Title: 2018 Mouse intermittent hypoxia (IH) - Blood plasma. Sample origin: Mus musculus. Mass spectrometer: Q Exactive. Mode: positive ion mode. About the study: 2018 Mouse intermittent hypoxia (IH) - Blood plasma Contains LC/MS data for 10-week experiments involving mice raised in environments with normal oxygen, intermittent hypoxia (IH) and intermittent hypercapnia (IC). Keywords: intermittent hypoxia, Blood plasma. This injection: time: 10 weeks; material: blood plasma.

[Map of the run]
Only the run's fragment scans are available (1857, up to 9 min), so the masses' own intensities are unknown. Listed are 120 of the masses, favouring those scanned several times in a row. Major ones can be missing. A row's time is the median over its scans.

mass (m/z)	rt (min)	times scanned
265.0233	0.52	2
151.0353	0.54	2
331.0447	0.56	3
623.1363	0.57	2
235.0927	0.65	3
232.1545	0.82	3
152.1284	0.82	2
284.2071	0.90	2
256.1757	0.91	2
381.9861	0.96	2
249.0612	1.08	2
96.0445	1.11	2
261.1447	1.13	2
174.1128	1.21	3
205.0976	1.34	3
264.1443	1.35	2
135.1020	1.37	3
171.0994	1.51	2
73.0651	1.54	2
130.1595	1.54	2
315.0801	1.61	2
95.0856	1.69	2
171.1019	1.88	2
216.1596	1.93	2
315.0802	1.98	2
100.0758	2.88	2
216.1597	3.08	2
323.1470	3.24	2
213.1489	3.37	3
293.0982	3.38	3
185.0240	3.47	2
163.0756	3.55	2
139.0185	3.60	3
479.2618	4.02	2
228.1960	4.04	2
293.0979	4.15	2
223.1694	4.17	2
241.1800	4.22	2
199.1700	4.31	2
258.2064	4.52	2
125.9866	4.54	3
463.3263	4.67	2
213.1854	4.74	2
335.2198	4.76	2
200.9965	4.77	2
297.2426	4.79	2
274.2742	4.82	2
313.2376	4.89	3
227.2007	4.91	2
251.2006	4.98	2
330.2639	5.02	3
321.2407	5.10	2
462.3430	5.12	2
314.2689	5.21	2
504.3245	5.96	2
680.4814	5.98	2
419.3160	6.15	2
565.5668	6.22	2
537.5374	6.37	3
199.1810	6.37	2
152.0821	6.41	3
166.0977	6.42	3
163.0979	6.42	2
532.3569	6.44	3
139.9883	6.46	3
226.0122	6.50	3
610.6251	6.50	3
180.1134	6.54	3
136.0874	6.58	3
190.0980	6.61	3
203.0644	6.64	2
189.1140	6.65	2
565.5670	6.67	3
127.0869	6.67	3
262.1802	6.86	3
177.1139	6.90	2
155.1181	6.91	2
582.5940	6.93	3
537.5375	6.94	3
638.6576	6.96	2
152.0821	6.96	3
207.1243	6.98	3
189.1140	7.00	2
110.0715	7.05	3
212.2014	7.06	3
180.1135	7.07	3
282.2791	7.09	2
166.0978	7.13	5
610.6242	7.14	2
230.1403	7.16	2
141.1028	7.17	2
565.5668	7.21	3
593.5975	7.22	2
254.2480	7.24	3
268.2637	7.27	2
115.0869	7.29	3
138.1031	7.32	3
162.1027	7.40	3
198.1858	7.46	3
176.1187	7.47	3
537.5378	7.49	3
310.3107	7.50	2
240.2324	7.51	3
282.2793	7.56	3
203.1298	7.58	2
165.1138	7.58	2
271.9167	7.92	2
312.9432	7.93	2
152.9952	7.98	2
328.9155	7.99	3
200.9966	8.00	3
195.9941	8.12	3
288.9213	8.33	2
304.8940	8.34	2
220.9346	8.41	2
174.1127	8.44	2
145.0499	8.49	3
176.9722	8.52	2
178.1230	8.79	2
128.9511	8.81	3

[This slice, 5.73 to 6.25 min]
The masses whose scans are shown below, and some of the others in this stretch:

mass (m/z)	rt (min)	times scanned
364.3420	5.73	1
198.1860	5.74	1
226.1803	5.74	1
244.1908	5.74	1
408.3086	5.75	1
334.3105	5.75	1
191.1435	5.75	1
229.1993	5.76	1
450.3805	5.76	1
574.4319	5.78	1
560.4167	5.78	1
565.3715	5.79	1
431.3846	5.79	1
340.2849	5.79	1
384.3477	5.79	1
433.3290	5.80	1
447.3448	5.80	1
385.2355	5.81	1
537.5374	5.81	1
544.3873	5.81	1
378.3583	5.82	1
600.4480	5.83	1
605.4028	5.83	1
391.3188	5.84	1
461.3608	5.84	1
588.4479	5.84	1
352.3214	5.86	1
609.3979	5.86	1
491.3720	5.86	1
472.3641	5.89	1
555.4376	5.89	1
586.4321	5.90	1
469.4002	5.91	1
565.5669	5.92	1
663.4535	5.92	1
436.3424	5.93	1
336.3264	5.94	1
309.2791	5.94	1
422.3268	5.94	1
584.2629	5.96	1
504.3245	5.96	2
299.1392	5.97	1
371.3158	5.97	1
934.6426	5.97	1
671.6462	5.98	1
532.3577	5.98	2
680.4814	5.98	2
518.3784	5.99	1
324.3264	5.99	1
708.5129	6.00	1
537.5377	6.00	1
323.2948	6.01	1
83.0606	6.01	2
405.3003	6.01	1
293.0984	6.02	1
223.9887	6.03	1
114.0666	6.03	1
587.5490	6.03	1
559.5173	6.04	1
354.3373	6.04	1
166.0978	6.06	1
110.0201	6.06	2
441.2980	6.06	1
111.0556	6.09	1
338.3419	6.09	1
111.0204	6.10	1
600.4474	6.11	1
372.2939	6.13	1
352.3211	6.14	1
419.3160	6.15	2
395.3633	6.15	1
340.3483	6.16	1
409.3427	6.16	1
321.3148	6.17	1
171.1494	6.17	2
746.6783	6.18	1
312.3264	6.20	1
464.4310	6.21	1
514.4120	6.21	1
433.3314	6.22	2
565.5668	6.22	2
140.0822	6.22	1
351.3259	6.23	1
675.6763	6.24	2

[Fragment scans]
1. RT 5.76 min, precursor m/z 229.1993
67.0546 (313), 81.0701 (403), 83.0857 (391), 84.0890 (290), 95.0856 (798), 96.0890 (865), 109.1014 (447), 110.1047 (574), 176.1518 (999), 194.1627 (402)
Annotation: Composition C13H26NO2+; not identified further. What was isolated is the M+1 isotope of that ion.

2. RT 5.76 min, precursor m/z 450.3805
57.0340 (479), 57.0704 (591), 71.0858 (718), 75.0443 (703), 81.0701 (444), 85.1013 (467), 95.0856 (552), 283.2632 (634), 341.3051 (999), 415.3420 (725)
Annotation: [M+NH4]+ of C24H48O6; a weak lead is 3-(2,3-Dihydroxypropoxy)-2-hydroxypropyl stearate, CCCCCCCCCCCCCCCCCC(=O)OCC(O)COCC(O)CO or something close to it. Estimated probability 0.52. Likely class: Glycerolipids.
Peaks:
415.3420 = C24H47O5+ (loss of H2O + NH3)
341.3051 = C21H41O3+
95.0856 = C7H11+
85.1013 = C6H13+
81.0701 = C6H9+
75.0443 = C3H7O2+
71.0858 = C5H11+
57.0704 = C4H9+
57.0340 = C3H5O+

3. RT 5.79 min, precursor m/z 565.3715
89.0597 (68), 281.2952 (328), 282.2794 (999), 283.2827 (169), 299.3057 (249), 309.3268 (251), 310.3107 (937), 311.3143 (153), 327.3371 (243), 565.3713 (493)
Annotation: Composition C30H54NaO8+; not identified further. This ion alone may not settle the call. Much of the strong signal is not assigned to this ion.

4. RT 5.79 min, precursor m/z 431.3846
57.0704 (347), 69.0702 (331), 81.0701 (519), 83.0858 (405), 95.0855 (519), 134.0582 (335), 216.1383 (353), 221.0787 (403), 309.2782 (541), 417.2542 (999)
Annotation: Small ions: 95.0855 C7H11+, 83.0858 C6H11+, 81.0701 C6H9+, 69.0702 C5H9+, 57.0704 C4H9+. No formula scored well. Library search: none.

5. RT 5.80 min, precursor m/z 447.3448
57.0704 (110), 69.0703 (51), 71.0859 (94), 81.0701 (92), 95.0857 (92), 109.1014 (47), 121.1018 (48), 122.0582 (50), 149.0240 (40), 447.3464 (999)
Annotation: Tentative composition C26H48NaO4+. Estimated probability 0.57.
Structure candidates for C26H48O4 [M+Na]+, most likely first:
7-[(Z)-tridec-9-enoyl]oxytridecanoic acid, CCCC=CCCCCCCCC(=O)OC(CCCCCC)CCCCCC(=O)O: 0.04
3-decanoyloxyhexadec-9-enoic acid, CCCCCCC=CCCCCCC(CC(=O)O)OC(=O)CCCCCCCCC: 0.04
3-[(Z)-pentadec-9-enoyl]oxyundecanoic acid, CCCCCC=CCCCCCCCC(=O)OC(CCCCCCCC)CC(=O)O: 0.03
none of these: 0.89
Peaks:
447.3464 = C26H48NaO4+ (precursor)
121.1018 = C9H13+
109.1014 = C8H13+
95.0857 = C7H11+
81.0701 = C6H9+
71.0859 = C5H11+
69.0703 = C5H9+
57.0704 = C4H9+

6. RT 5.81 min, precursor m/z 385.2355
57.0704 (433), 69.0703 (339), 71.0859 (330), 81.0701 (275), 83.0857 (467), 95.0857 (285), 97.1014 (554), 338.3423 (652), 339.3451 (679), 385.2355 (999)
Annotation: Composition C22H34NaO4+; not identified further. Estimated probability 0.95. Likely class: Benzene and substituted derivatives. This ion alone may not settle the call.
Peaks:
385.2355 = C22H34NaO4+ (precursor)
97.1014 = C7H13+
95.0857 = C7H11+
83.0857 = C6H11+
81.0701 = C6H9+
71.0859 = C5H11+
69.0703 = C5H9+
57.0704 = C4H9+

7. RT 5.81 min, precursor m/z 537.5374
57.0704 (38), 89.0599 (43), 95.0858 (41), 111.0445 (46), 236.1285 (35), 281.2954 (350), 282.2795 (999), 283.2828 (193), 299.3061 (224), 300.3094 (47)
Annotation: [M+H]+ of C34H68N2O2; a weak lead is N-[2-(hexadecanoylamino)ethyl]hexadecanamide, CCCCCCCCCCCCCCCC(=O)NCCNC(=O)CCCCCCCCCCCCCCC or something close to it. Estimated probability 0.66. Likely class: Fatty Acyls.
Peaks:
299.3061 = C18H39N2O+
282.2795 = C18H36NO+
281.2954 = C18H37N2+
111.0445 = C6H7O2+
95.0858 = C7H11+

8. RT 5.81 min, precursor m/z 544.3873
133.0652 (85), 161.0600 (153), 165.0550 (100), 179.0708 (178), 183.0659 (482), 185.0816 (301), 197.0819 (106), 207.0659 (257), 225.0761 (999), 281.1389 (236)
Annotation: No formula scored well. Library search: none.

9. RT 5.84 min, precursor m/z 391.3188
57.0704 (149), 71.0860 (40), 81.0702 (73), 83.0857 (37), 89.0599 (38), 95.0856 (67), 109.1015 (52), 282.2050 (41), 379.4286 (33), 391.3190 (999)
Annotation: Small ions: 109.1015 C8H13+, 95.0856 C7H11+, 89.0599 C4H9O2+, 83.0857 C6H11+, 81.0702 C6H9+, 71.0860 C5H11+, 57.0704 C4H9+. Commonly read as 89.0599 (polyethylene glycol unit), though other structures fit. Formula candidates: C23H44NaO3+ 0.10. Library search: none.

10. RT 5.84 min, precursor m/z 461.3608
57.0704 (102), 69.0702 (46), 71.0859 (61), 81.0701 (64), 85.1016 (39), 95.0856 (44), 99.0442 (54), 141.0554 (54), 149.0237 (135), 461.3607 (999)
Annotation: Small ions: 141.0554 C7H9O3+, 99.0442 C5H7O2+, 95.0856 C7H11+, 85.1016 C6H13+, 81.0701 C6H9+, 71.0859 C5H11+, 69.0702 C5H9+, 57.0704 C4H9+. Formula candidates: C27H50NaO4+ 0.18. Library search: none.

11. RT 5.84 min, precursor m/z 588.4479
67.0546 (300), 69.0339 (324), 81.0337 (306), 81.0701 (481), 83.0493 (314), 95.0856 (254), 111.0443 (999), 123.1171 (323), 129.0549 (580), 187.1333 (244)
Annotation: Formula candidates: C32H62NO8+ 0.83. The first would be C32H58O8 as [M+NH4]+. Under C32H62NO8+: assigned ions: 187.1333 C10H19O3+, 129.0549 C6H9O3+, 123.1171 C9H15+, 111.0443 C6H7O2+, 95.0856 C7H11+, 83.0493 C5H7O+, 81.0701 C6H9+, 81.0337 C5H5O+, 69.0339 C4H5O+, 67.0546 C5H7+. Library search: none.

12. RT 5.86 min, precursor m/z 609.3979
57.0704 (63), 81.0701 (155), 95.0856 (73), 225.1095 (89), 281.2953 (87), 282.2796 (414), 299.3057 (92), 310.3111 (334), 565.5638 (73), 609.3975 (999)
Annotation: Composition C32H58NaO9+; not identified further. This ion alone may not settle the call.

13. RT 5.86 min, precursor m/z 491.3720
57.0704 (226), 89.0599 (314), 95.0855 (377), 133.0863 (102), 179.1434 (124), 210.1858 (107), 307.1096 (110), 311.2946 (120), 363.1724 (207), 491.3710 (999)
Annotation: Small ions: 133.0863 C6H13O3+, 95.0855 C7H11+, 89.0599 C4H9O2+, 57.0704 C4H9+. Commonly read as 133.0863 (polyethylene glycol unit), 89.0599 (polyethylene glycol unit), though other structures fit. No formula scored well. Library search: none.

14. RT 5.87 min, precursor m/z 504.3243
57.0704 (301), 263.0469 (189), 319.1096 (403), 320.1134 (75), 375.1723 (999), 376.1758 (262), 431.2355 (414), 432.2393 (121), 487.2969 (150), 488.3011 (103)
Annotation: [M+NH4]+ of C29H43O4P; best candidate, uncertain: CC(C)(C)c1cc2c(c(C(C)(C)C)c1)OP(=O)(O)Oc1c(cc(C(C)(C)C)cc1C(C)(C)C)C2. Estimated probability 0.59.
Structure candidates for C29H43O4P [M+NH4]+, most likely first:
CC(C)(C)c1cc2c(c(C(C)(C)C)c1)OP(=O)(O)Oc1c(cc(C(C)(C)C)cc1C(C)(C)C)C2: 0.59
none of these: 0.41
Peaks:
487.2969 = C29H44O4P+ (loss of NH3)
431.2355 = C25H36O4P+ (loss of C4H11N)
375.1723 = C21H28O4P+
319.1096 = C17H20O4P+
263.0469 = C13H12O4P+
57.0704 = C4H9+

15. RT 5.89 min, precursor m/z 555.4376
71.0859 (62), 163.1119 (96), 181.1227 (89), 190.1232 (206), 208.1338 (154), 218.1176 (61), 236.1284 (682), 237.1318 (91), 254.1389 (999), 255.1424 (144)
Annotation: Tentative composition C31H59N2O6+. Estimated probability 0.57.
Peaks:
254.1389 = C13H20NO4+
236.1284 = C13H18NO3+
218.1176 = C13H16NO2+
208.1338 = C12H18NO2+
190.1232 = C12H16NO+
181.1227 = C11H17O2+
163.1119 = C11H15O+
71.0859 = C5H11+

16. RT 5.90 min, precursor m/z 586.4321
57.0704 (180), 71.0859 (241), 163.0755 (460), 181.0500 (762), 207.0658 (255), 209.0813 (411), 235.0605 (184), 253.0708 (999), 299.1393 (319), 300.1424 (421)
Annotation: Ion C32H60NO8+, likely [M+NH4]+ of C32H56O8; structure open. Estimated probability 0.74.
Peaks:
253.0708 = C12H13O6+
235.0605 = C12H11O5+
209.0813 = C11H13O4+
207.0658 = C11H11O4+
181.0500 = C9H9O4+
163.0755 = C10H11O2+
71.0859 = C5H11+
57.0704 = C4H9+

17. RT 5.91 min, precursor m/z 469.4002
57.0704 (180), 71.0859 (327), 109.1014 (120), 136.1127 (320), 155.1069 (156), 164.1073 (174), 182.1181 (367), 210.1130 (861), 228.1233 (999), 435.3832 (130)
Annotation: Formula candidates: C27H53N2O4+ 0.74. Under C27H53N2O4+: fragments: 228.1233 C11H18NO4+, 210.1130 C11H16NO3+, 182.1181 C10H16NO2+, 164.1073 C10H14NO+, 155.1069 C9H15O2+, 136.1127 C9H14N+, 109.1014 C8H13+, 71.0859 C5H11+, 57.0704 C4H9+. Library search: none.

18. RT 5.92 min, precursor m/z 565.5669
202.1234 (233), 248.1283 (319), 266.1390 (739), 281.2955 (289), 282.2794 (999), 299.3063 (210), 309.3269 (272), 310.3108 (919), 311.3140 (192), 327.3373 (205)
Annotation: Ion C36H73N2O2+, likely [M+H]+ of C36H72N2O2; structure open. Estimated probability 0.79.
Structure candidates for C36H72N2O2 [M+H]+, most likely first:
N-[2-(hexadecanoylamino)ethyl]octadecanamide, CCCCCCCCCCCCCCCCCC(=O)NCCNC(=O)CCCCCCCCCCCCCCC: 0.29
N-[4-(hexadecanoylamino)butyl]hexadecanamide, CCCCCCCCCCCCCCCC(=O)NCCCCNC(=O)CCCCCCCCCCCCCCC: 0.17
none of these: 0.54
Peaks:
327.3373 = C20H43N2O+
310.3108 = C20H40NO+
309.3269 = C20H41N2+
299.3063 = C18H39N2O+
282.2794 = C18H36NO+
281.2955 = C18H37N2+

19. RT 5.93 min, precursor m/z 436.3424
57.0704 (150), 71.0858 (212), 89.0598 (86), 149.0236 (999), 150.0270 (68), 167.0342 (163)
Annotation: Ion C26H46NO4+, likely [M+NH4]+ of C26H42O4; structure open. Estimated probability 0.90. Likely class: Benzene and substituted derivatives.
Structure candidates for C26H42O4 [M+NH4]+, most likely first:
Dinonyl phthalate, CCCCCCCCCOC(=O)c1ccccc1C(=O)OCCCCCCCCC: 0.11
Octyl decyl phthalate, CCCCCCCCCCOC(=O)c1ccccc1C(=O)OCCCCCCCC: 0.05
1-O-heptyl 2-O-undecyl benzene-1,2-dicarboxylate, CCCCCCCCCCCOC(=O)c1ccccc1C(=O)OCCCCCCC: 0.04
bis(2-ethylheptyl) benzene-1,2-dicarboxylate, CCCCCC(CC)COC(=O)c1ccccc1C(=O)OCC(CC)CCCCC: 0.03
none of these: 0.77
Peaks:
167.0342 = C8H7O4+
149.0236 = C8H5O3+
71.0858 = C5H11+
57.0704 = C4H9+

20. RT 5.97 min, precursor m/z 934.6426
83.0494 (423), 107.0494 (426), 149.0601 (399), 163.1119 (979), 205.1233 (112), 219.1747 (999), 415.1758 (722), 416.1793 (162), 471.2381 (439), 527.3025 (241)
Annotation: [M+NH4]+ of C56H84O10; best candidate, uncertain: CC(C)(C)c1cc(CCC(=O)OCC(CO)(COC(=O)CCc2cc(C(C)(C)C)c(O)c(C(C)(C)C)c2)COC(=O)CCc2cc(C(C)(C)C)c(O)c(C(C)(C)C)c2)cc(C(C)(C)C)c1O. Estimated probability 0.68. Likely class: Benzene and substituted derivatives.
Structure candidates for C56H84O10 [M+NH4]+, most likely first:
CC(C)(C)c1cc(CCC(=O)OCC(CO)(COC(=O)CCc2cc(C(C)(C)C)c(O)c(C(C)(C)C)c2)COC(=O)CCc2cc(C(C)(C)C)c(O)c(C(C)(C)C)c2)cc(C(C)(C)C)c1O: 0.68
none of these: 0.32
Peaks:
527.3025 = C31H43O7+
471.2381 = C27H35O7+
415.1758 = C23H27O7+
219.1747 = C15H23O+
205.1233 = C13H17O2+
163.1119 = C11H15O+
149.0601 = C9H9O2+
107.0494 = C7H7O+
83.0494 = C5H7O+

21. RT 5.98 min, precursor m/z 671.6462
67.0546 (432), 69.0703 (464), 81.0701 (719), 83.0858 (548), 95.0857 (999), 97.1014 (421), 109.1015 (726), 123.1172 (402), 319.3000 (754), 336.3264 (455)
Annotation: Likely the lipid FA 22:2 amide (C22H41NO, [2M+H]+). This ion alone may not settle the call. Estimated probability 0.75.
Peaks:
336.3264 = C22H42NO+
319.3000 = C22H39O+
123.1172 = C9H15+
109.1015 = C8H13+
97.1014 = C7H13+
95.0857 = C7H11+
83.0858 = C6H11+
81.0701 = C6H9+
69.0703 = C5H9+
67.0546 = C5H7+

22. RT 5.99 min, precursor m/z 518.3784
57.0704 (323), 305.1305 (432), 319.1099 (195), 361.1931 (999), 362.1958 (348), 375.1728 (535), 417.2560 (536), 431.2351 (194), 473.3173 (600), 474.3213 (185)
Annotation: Small ions: 57.0704 C4H9+. No formula scored well. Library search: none.

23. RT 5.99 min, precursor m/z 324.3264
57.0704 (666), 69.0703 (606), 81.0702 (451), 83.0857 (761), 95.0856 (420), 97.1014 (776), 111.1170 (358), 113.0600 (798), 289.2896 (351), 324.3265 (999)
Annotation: Composition C21H42NO+; not identified further. Estimated probability 1.00. Likely class: Fatty Acyls.
Peaks:
324.3265 = C21H42NO+ (precursor)
289.2896 = C21H37+ (loss of H2O + NH3)
111.1170 = C8H15+
97.1014 = C7H13+
95.0856 = C7H11+
83.0857 = C6H11+
81.0702 = C6H9+
69.0703 = C5H9+
57.0704 = C4H9+

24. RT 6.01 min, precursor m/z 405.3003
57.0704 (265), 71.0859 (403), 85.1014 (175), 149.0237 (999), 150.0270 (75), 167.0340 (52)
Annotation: Ion C25H41O4+, likely [M+H]+ of C25H40O4; structure open. Estimated probability 0.97. Likely class: Benzene and substituted derivatives.
Structure candidates for C25H40O4 [M+H]+, most likely first:
1-O-heptyl 2-O-(8-methylnonyl) benzene-1,2-dicarboxylate, CCCCCCCOC(=O)c1ccccc1C(=O)OCCCCCCCC(C)C: 0.20
CC(C)CCCCCCCOC(=O)c1ccccc1C(=O)OCCCCC(C)C (in silico): 0.10
CC(C)CCCCCCOC(=O)c1ccccc1C(=O)OCCCCCC(C)C: 0.05
CCCCCCCCCCOC(=O)c1ccccc1C(=O)OC(C(C)C)C(C)C: 0.04
none of these: 0.61
Peaks:
167.0340 = C8H7O4+
149.0237 = C8H5O3+
85.1014 = C6H13+
71.0859 = C5H11+
57.0704 = C4H9+

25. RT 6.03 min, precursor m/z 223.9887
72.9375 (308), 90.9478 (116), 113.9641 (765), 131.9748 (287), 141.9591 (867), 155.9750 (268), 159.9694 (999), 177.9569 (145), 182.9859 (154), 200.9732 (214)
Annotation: Likely inorganic or metal-containing ion. Estimated probability 0.80.

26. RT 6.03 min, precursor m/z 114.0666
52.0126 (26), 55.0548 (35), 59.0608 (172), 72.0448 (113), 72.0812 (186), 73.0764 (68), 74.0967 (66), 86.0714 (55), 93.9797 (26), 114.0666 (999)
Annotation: Tentative composition C4H8N3O+. This spectrum alone may not be enough to confirm it.

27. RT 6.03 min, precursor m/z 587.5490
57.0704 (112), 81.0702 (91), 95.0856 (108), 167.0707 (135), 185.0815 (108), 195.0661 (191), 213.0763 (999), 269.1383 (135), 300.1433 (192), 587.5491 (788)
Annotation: Tentative composition C36H72N2NaO2+. This ion alone may not settle the call.

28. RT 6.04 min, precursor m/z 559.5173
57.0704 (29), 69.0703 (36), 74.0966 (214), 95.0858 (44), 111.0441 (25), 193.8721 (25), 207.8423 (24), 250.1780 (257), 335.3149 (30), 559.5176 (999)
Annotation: Small ions: 111.0441 C6H7O2+, 95.0858 C7H11+, 74.0966 C4H12N+, 69.0703 C5H9+, 57.0704 C4H9+. No formula scored well. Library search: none.

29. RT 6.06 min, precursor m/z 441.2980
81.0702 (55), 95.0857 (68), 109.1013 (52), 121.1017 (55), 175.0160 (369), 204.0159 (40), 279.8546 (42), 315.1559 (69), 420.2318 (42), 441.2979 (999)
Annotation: Tentative composition C26H42NaO4+. This ion alone may not settle the call. Estimated probability 0.69.
Peaks:
441.2979 = C26H42NaO4+ (precursor)
121.1017 = C9H13+
109.1013 = C8H13+
95.0857 = C7H11+
81.0702 = C6H9+

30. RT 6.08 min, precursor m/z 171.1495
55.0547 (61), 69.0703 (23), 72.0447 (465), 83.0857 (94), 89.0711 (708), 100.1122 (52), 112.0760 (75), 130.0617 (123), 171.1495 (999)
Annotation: Ion C9H19N2O+, likely [M+H]+ of C9H18N2O; structure open. Estimated probability 0.88.
Structure candidates for C9H18N2O [M+H]+, most likely first:
3-Cyclohexyl-1,1-dimethylurea, CN(C)C(=O)NC1CCCCC1: 0.27
none of these: 0.73
Peaks:
171.1495 = C9H19N2O+ (precursor)
112.0760 = C6H10NO+ (loss of C3H9N)
100.1122 = C6H14N+ (loss of C3H5NO)
89.0711 = C3H9N2O+ (loss of C6H10)
83.0857 = C6H11+ (loss of C3H8N2O)
72.0447 = C3H6NO+ (loss of C6H13N)
55.0547 = C4H7+

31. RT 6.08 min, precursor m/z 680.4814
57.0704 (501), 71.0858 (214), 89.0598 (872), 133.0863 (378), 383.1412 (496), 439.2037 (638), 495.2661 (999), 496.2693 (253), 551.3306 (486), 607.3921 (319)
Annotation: [M+NH4]+ of C42H63O4P; a weak lead is Tris(2,4-di-tert-butylphenyl)phosphate, CC(C)(C)c1ccc(OP(=O)(Oc2ccc(C(C)(C)C)cc2C(C)(C)C)Oc2ccc(C(C)(C)C)cc2C(C)(C)C)c(C(C)(C)C)c1 or something close to it. Estimated probability 0.53.
Structure candidates for C42H63O4P [M+NH4]+, most likely first:
Tris(2,4-di-tert-butylphenyl)phosphate, CC(C)(C)c1ccc(OP(=O)(Oc2ccc(C(C)(C)C)cc2C(C)(C)C)Oc2ccc(C(C)(C)C)cc2C(C)(C)C)c(C(C)(C)C)c1: 0.23
tris(3,5-ditert-butylphenyl) phosphate, CC(C)(C)c1cc(OP(=O)(Oc2cc(C(C)(C)C)cc(C(C)(C)C)c2)Oc2cc(C(C)(C)C)cc(C(C)(C)C)c2)cc(C(C)(C)C)c1: 0.06
none of these: 0.71
Peaks:
607.3921 = C38H56O4P+ (loss of C4H11N)
551.3306 = C34H48O4P+
495.2661 = C30H40O4P+
439.2037 = C26H32O4P+
383.1412 = C22H24O4P+
71.0858 = C5H11+
57.0704 = C4H9+

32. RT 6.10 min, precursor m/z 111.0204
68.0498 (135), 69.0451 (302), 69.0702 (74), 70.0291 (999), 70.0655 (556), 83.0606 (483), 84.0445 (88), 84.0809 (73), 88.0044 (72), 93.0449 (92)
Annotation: No formula scored well. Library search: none.

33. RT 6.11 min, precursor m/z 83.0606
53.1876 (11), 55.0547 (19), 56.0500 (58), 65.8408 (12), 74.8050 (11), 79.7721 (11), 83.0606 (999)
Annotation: Composition C4H7N2+; not identified further. A better scan would help confirm this.

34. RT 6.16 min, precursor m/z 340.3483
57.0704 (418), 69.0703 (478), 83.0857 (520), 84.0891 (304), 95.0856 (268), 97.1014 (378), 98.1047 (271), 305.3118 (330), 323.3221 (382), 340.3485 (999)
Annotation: Losses from the precursor: NH3 to 323.3221, H2O + NH3 to 305.3118. Small ions: 97.1014 C7H13+, 95.0856 C7H11+, 83.0857 C6H11+, 69.0703 C5H9+, 57.0704 C4H9+. No formula scored well. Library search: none.

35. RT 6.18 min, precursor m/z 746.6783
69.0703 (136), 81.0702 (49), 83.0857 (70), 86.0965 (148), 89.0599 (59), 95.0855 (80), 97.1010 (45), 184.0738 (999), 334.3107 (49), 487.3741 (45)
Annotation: Small ions: 95.0855 C7H11+, 89.0599 C4H9O2+, 86.0965 C5H12N+, 83.0857 C6H11+, 69.0703 C5H9+. No formula scored well. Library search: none.

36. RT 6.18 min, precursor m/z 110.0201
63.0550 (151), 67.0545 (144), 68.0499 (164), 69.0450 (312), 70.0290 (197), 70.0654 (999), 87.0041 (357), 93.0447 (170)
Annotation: Small ions: 70.0290 C3H4NO+. No formula scored well. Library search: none.

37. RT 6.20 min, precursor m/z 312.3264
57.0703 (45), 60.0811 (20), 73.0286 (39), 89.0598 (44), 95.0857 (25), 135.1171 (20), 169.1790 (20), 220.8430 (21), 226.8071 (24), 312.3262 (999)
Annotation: Tentative composition C20H42NO+. Possibly formed in the source.

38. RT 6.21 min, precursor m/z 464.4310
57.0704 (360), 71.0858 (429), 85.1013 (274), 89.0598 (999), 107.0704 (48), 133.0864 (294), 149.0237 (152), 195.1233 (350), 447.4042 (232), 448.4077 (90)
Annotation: [M+NH4]+ of C26H54O5; a weak lead is 2-[2-[2-(2-octadecoxyethoxy)ethoxy]ethoxy]ethanol, CCCCCCCCCCCCCCCCCCOCCOCCOCCOCCO or something close to it. Estimated probability 0.65. Likely class: Organooxygen compounds.
Peaks:
447.4042 = C26H55O5+ (loss of NH3)
195.1233 = C8H19O5+
107.0704 = C4H11O3+
85.1013 = C6H13+
71.0858 = C5H11+
57.0704 = C4H9+

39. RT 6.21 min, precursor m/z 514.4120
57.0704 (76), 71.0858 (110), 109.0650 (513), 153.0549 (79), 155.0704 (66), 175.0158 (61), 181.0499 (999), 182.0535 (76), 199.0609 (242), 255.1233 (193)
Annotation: Small ions: 155.0704 C8H11O3+, 153.0549 C8H9O3+, 109.0650 C7H9O+, 71.0858 C5H11+, 57.0704 C4H9+. No formula scored well. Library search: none.

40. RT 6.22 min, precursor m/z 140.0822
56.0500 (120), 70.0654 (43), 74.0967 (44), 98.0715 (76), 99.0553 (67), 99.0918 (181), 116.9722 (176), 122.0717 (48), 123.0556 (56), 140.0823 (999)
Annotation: Tentative composition C6H10N3O+.

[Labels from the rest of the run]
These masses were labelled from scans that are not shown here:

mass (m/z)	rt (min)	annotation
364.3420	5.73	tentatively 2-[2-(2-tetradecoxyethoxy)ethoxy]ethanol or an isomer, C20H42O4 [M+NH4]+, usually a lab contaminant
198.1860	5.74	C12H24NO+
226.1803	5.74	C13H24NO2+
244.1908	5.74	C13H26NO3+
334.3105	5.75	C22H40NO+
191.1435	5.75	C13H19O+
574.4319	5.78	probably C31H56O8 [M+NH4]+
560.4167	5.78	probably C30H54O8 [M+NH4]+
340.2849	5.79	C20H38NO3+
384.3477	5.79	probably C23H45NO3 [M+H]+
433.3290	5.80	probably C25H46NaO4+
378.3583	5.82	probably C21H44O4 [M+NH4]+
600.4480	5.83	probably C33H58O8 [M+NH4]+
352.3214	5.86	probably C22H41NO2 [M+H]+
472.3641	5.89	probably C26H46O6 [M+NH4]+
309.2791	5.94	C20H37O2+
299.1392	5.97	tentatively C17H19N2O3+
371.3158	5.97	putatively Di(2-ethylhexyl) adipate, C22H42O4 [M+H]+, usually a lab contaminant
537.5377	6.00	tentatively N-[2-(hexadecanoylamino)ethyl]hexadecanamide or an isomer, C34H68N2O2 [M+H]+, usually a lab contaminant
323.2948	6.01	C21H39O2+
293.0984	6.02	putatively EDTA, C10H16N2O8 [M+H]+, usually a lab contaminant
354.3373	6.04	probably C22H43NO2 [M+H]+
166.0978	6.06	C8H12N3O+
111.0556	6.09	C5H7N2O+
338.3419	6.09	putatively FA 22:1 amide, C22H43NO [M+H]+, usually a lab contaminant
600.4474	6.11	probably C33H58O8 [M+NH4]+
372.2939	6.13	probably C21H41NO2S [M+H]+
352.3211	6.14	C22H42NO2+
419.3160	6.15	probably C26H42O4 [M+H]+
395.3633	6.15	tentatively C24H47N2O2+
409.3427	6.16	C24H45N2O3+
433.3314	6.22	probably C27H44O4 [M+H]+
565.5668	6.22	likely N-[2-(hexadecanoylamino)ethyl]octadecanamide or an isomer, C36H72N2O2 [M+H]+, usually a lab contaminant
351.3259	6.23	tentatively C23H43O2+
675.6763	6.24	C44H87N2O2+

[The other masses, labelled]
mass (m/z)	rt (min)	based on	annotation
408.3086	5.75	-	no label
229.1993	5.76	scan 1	perhaps an isotope peak of C13H26NO2+
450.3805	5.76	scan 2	tentatively 3-(2,3-Dihydroxypropoxy)-2-hydroxypropyl stearate or an isomer, C24H48O6 [M+NH4]+, usually a lab contaminant
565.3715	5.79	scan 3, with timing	probably [M+Na]+ of the molecule that gives 560.4167 (C30H54O8)
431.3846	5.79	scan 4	no label
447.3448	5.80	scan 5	tentatively C26H48NaO4+
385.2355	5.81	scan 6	probably C22H34NaO4+
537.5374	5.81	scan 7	tentatively N-[2-(hexadecanoylamino)ethyl]hexadecanamide or an isomer, C34H68N2O2 [M+H]+, usually a lab contaminant
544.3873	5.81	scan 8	no label
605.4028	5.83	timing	probably [M+Na]+ of the molecule that gives 600.4480 (C33H58O8)
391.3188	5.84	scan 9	no label
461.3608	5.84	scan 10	no label
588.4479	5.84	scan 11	no label
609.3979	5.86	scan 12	probably C32H58NaO9+
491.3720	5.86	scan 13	no label
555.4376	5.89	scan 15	tentatively C31H59N2O6+
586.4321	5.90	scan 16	probably C32H56O8 [M+NH4]+
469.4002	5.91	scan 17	no label
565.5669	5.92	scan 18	probably C36H72N2O2 [M+H]+
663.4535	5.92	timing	probably [M+H]+ of the molecule that gives 680.4814 (tentatively Tris(2,4-di-tert-butylphenyl)phosphate or an isomer), usually a lab contaminant
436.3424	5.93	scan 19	probably C26H42O4 [M+NH4]+
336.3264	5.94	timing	probably [M+H]+ of the molecule that gives 671.6462 (likely FA 22:2 amide), usually a lab contaminant
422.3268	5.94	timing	probably [M+NH4]+ of the molecule that gives 405.3003 (C25H40O4)
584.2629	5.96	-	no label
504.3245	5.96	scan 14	tentatively CC(C)(C)c1cc2c(c(C(C)(C)C)c1)OP(=O)(O)Oc1c(cc(C(C)(C)C)cc1C(C)(C)C)C2, C29H43O4P [M+NH4]+, usually a lab contaminant
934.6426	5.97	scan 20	tentatively CC(C)(C)c1cc(CCC(=O)OCC(CO)(COC(=O)CCc2cc(C(C)(C)C)c(O)c(C(C)(C)C)c2)COC(=O)CCc2cc(C(C)(C)C)c(O)c(C(C)(C)C)c2)cc(C(C)(C)C)c1O, C56H84O10 [M+NH4]+, usually a lab contaminant
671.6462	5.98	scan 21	likely FA 22:2 amide, C22H41NO [2M+H]+, usually a lab contaminant
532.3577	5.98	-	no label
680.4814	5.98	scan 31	tentatively Tris(2,4-di-tert-butylphenyl)phosphate or an isomer, C42H63O4P [M+NH4]+, usually a lab contaminant
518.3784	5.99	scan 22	no label
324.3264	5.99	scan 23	C21H42NO+
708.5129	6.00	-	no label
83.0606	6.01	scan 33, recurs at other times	probably C4H7N2+ (perhaps background, or a peak's tail)
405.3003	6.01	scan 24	probably C25H40O4 [M+H]+
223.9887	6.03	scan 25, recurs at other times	probably an inorganic or metal-containing ion (perhaps background, or a peak's tail)
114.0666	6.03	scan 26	tentatively C4H8N3O+
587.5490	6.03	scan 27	tentatively C36H72N2NaO2+
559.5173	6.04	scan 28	no label
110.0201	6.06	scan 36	no label
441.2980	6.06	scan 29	tentatively C26H42NaO4+
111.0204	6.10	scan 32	no label
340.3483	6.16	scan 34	no label
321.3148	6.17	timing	probably [M+H-NH3]+ of the molecule that gives 338.3419 (putatively FA 22:1 amide), usually a lab contaminant
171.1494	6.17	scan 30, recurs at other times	probably C9H18N2O [M+H]+ (perhaps background, or a peak's tail)
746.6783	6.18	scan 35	no label
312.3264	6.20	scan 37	tentatively C20H42NO+
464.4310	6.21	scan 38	tentatively 2-[2-[2-(2-octadecoxyethoxy)ethoxy]ethoxy]ethanol or an isomer, C26H54O5 [M+NH4]+, usually a lab contaminant
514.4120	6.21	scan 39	no label
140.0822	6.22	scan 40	tentatively C6H10N3O+

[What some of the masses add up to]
- At 5.78 min, 2 masses probably come from one molecule, C30H54O8: 560.4167 [M+NH4]+ and 565.3715 [M+Na]+.
- At 5.83 min, 2 masses probably come from one molecule, C33H58O8: 600.4480 [M+NH4]+ and 605.4028 [M+Na]+.
- At 5.98 min, 2 masses probably come from one molecule, likely FA 22:2 amide (C22H41NO), usually a lab contaminant: 671.6462 [2M+H]+ and 336.3264 [M+H]+.
- At 5.98 min, 2 masses probably come from one molecule, tentatively Tris(2,4-di-tert-butylphenyl)phosphate or an isomer (C42H63O4P), usually a lab contaminant: 680.4814 [M+NH4]+ and 663.4535 [M+H]+.
- At 6.01 min, 2 masses probably come from one molecule, C25H40O4: 405.3003 [M+H]+ and 422.3268 [M+NH4]+.
- At 6.09 min, 2 masses probably come from one molecule, putatively FA 22:1 amide (C22H43NO), usually a lab contaminant: 338.3419 [M+H]+ and 321.3148 [M+H-NH3]+.